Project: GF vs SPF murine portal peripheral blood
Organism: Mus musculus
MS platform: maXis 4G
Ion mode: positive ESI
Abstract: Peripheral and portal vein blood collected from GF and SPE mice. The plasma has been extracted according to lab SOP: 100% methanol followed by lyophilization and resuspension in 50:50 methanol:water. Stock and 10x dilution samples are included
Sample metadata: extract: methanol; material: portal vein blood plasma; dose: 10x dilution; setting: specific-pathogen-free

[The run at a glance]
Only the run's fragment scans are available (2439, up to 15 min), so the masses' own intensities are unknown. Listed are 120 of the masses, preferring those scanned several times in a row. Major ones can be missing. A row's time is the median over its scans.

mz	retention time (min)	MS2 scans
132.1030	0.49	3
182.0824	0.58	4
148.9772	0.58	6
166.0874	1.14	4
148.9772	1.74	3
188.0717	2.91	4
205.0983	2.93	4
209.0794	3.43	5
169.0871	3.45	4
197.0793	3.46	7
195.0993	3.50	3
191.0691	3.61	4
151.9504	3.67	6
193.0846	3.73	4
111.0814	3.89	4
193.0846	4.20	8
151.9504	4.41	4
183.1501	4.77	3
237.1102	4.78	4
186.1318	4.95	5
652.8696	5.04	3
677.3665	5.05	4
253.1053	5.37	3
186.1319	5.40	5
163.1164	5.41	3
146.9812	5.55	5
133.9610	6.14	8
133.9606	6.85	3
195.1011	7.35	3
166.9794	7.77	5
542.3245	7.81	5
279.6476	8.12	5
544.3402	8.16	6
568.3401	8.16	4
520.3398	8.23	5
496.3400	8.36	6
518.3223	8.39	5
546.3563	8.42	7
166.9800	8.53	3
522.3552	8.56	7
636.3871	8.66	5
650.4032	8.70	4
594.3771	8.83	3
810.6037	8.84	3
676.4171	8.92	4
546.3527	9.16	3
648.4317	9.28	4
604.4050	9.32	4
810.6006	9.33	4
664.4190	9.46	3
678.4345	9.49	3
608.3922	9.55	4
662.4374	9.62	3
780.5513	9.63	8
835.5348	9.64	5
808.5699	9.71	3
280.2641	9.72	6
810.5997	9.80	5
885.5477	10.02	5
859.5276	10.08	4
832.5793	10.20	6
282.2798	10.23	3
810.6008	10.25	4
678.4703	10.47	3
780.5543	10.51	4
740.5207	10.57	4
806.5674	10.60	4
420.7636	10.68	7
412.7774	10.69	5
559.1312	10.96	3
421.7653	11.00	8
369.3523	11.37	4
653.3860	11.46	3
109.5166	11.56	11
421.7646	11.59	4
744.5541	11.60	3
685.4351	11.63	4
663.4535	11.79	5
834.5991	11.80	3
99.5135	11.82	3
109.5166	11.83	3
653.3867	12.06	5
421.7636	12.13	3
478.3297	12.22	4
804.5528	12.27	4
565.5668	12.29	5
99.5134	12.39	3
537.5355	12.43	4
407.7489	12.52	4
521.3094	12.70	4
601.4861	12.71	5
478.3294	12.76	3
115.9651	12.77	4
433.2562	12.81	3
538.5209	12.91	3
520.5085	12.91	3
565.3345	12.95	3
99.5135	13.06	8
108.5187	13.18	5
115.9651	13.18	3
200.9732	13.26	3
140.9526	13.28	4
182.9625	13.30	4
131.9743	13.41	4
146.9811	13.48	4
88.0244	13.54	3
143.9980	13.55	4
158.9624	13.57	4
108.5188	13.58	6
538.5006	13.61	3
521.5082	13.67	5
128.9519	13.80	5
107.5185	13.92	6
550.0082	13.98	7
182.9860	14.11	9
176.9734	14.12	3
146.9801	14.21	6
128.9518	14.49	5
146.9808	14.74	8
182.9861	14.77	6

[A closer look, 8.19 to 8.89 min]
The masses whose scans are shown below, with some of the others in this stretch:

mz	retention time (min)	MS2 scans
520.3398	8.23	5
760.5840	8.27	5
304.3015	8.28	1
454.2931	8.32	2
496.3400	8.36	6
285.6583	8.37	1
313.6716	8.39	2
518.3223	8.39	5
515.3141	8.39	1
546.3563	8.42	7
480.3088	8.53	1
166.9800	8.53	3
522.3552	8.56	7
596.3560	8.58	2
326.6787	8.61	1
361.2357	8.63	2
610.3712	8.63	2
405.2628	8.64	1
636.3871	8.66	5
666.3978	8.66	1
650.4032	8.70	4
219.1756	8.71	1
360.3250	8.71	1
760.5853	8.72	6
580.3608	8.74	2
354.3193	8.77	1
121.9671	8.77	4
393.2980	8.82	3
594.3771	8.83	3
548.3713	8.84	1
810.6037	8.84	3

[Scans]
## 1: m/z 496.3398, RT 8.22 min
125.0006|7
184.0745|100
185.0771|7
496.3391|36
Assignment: The ion is C24H51NO7P+. Confidence 0.99. Likely class: Glycerophospholipids.

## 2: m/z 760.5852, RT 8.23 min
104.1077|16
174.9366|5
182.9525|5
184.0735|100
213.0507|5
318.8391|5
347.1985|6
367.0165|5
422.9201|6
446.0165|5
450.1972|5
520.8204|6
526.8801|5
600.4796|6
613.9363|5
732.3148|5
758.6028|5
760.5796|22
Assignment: Fragments are those of a phosphatidylcholine. Mass fits PC 34:1, C42H82NO8P, as [M+H]+. Sum composition; the individual chains are not resolved.

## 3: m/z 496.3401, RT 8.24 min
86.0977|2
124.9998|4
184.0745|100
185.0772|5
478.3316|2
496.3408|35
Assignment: The ion is C24H51NO7P+. Confidence 0.99. Likely class: Glycerophospholipids.

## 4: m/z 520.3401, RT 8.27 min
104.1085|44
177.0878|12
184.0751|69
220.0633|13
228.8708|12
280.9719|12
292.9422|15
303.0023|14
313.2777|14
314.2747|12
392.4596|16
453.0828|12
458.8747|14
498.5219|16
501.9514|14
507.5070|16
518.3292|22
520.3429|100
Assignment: [M+H]+ of LPC 18:2, C26H50NO7P (rule-based lipid annotation). The chain is known only by its carbons and double bonds.

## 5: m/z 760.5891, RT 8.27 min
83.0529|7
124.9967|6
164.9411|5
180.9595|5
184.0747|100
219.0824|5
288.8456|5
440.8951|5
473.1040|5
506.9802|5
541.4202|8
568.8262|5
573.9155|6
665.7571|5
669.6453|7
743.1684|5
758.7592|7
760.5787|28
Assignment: phosphatidylcholine; PC 34:1; C42H82NO8P; [M+H]+. Only the total of carbons and double bonds is known.

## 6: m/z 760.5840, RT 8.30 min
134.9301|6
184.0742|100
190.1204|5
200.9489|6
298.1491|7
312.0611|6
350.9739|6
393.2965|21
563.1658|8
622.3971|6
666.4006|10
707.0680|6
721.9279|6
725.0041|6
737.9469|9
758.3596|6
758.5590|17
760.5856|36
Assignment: [M+H]+ of PC 34:1, C42H82NO8P (rule-based lipid annotation). Sum composition; the individual chains are not resolved.

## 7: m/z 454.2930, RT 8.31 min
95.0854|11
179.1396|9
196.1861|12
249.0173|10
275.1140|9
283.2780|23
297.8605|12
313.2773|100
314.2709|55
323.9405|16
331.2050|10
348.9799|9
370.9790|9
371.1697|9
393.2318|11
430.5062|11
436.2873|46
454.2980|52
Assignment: [M+H]+ of LPE 16:0, C21H44NO7P (rule-based lipid annotation). The spectrum gives chain length, not branching or attachment site.

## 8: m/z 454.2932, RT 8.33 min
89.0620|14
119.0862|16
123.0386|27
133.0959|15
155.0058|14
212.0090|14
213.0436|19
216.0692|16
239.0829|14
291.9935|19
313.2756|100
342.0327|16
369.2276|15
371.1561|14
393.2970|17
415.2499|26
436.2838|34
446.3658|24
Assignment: lysophosphatidylethanolamine; LPE 16:0; C21H44NO7P; [M+H]+. Branching and the place of the chain on the backbone are not determined.

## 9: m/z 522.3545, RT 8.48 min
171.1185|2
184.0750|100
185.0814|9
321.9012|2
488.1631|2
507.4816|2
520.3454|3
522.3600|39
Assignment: The ion is C26H53NO7P+. Confidence 0.97. Likely class: Glycerophospholipids.

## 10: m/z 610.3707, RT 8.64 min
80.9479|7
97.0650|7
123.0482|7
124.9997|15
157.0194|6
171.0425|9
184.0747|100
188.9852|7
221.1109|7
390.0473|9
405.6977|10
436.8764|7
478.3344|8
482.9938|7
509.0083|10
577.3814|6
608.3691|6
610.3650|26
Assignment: Probably PC 21:1;O2, C29H56NO10P, as [M+H]+. Confidence 0.75.

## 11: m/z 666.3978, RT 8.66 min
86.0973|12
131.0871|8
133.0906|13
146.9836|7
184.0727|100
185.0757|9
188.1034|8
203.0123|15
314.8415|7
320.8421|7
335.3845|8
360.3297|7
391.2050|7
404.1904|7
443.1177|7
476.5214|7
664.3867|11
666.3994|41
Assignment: Tentative composition C32H61NO11P+. This scan alone may not settle the call.

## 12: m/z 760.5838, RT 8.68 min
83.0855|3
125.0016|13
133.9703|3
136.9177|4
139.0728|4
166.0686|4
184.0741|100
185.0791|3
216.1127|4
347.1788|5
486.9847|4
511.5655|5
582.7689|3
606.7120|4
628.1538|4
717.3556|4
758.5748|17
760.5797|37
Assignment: PC 34:1, C42H82NO8P, [M+H]+; phosphatidylcholine by its class-specific fragments.

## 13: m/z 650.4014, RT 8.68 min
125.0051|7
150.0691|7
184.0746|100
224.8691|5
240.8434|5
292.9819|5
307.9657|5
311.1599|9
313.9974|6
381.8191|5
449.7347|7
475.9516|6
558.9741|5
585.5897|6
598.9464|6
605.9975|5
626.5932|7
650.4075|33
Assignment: Tentative composition C32H61NO10P+. Confidence 0.69.

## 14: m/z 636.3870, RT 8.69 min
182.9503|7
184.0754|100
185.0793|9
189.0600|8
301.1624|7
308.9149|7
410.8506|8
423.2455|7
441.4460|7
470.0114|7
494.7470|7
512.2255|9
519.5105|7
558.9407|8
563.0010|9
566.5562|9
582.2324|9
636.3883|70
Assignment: Tentative composition C31H59NO10P+.

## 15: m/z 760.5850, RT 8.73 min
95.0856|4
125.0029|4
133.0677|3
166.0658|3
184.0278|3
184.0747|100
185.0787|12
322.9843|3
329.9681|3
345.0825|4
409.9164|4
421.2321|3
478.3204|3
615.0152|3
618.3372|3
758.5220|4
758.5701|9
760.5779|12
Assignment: PC 34:1, C42H82NO8P, [M+H]+; phosphatidylcholine by its class-specific fragments. Only the total of carbons and double bonds is known.

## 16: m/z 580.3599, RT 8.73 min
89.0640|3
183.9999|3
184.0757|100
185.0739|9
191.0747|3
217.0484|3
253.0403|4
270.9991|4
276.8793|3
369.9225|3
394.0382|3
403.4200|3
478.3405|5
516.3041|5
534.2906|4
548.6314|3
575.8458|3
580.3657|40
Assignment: Tentative composition C28H55NO9P+. Confidence 0.81. Likely class: Glycerophospholipids.

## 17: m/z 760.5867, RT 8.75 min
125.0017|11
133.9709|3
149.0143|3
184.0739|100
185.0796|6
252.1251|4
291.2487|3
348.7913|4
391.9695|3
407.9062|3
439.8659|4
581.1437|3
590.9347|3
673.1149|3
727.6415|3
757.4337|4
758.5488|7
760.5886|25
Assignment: phosphatidylcholine; PC 34:1; C42H82NO8P; [M+H]+. Only the total of carbons and double bonds is known.

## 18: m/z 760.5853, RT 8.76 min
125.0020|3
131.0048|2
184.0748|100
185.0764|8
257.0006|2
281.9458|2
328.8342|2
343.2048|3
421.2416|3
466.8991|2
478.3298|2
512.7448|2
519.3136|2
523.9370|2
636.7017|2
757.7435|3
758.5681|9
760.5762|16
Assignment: phosphatidylcholine; PC 34:1; C42H82NO8P; [M+H]+. Sum composition; the individual chains are not resolved.

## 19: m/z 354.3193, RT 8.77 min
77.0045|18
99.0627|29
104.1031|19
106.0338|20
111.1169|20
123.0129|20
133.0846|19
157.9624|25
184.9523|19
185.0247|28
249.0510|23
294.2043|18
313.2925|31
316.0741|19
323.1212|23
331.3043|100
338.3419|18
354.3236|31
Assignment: Formula: undetermined. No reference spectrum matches.

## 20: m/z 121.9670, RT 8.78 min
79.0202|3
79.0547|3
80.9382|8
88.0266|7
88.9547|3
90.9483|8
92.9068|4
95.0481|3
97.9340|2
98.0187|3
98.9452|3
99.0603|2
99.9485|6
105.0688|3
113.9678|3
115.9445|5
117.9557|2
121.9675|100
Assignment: Likely inorganic or metal-containing ion. Confidence 0.65.

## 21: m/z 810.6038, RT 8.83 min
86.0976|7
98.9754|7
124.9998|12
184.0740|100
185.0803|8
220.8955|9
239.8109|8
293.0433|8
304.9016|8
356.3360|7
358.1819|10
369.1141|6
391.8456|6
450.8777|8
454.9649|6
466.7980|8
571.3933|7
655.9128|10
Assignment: Lipid: PC 38:4 (C46H84NO8P, [M+H]+).

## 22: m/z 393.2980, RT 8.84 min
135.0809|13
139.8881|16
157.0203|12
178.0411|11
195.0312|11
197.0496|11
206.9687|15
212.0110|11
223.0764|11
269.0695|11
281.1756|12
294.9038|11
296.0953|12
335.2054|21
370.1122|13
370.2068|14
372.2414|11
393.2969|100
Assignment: The ion is C22H42NaO4+. This ion alone may not settle the call. Some main peaks are unassigned, so the spectrum may be mixed.

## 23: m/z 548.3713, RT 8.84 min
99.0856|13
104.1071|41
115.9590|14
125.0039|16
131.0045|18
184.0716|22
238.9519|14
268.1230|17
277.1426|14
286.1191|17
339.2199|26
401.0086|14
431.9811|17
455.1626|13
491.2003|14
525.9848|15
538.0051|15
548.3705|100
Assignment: Tentatively the lipid LPC 20:2 (C28H54NO7P, [M+H]+).

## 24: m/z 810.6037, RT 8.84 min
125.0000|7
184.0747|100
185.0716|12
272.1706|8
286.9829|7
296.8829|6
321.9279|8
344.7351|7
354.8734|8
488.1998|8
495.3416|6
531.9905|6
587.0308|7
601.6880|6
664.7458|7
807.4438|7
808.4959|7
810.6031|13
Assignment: Lipid: PC 38:4 (C46H84NO8P, [M+H]+). Sum composition; the individual chains are not resolved.

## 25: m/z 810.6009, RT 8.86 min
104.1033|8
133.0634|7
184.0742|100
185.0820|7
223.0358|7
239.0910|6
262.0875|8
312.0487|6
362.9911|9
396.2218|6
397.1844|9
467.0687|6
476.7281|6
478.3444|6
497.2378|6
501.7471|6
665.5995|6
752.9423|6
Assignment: phosphatidylcholine; PC 38:4; C46H84NO8P; [M+H]+. Only the total of carbons and double bonds is known.

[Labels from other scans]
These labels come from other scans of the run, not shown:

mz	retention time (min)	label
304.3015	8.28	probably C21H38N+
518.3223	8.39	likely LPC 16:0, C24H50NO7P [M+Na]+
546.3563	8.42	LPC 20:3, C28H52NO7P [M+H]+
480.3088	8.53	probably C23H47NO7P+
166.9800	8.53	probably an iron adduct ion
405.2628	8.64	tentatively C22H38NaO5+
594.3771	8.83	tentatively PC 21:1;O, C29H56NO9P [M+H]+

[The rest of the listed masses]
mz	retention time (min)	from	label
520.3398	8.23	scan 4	LPC 18:2, C26H50NO7P [M+H]+
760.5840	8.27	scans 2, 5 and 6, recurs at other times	PC 34:1, C42H82NO8P [M+H]+ (perhaps background, or a peak's tail)
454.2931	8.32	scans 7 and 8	LPE 16:0, C21H44NO7P [M+H]+
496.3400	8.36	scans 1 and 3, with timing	probably [M+H]+ of the molecule that gives 518.3223 (likely LPC 16:0)
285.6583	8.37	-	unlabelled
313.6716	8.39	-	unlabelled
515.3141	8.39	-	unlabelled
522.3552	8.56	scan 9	C26H53NO7P+
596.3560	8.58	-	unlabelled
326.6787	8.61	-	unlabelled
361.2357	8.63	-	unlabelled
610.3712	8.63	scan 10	likely PC 21:1;O2, C29H56NO10P [M+H]+
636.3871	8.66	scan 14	tentatively C31H59NO10P+
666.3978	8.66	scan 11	tentatively C32H61NO11P+
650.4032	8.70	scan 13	tentatively C32H61NO10P+
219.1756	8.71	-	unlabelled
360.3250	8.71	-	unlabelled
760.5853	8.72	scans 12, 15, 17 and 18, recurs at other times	PC 34:1, C42H82NO8P [M+H]+ (perhaps background, or a peak's tail)
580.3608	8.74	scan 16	tentatively C28H55NO9P+
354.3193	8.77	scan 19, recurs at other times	unlabelled (perhaps background, or a peak's tail)
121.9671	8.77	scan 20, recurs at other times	probably an inorganic or metal-containing ion (perhaps background, or a peak's tail)
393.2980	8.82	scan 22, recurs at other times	probably C22H42NaO4+ (the spectrum may be mixed) (perhaps background, or a peak's tail)
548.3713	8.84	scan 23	tentatively LPC 20:2, C28H54NO7P [M+H]+
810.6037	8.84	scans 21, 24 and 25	PC 38:4, C46H84NO8P [M+H]+

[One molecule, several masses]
- At 8.39 min, 2 masses probably come from one molecule, likely LPC 16:0 (C24H50NO7P): 518.3223 [M+Na]+ and 496.3400 [M+H]+.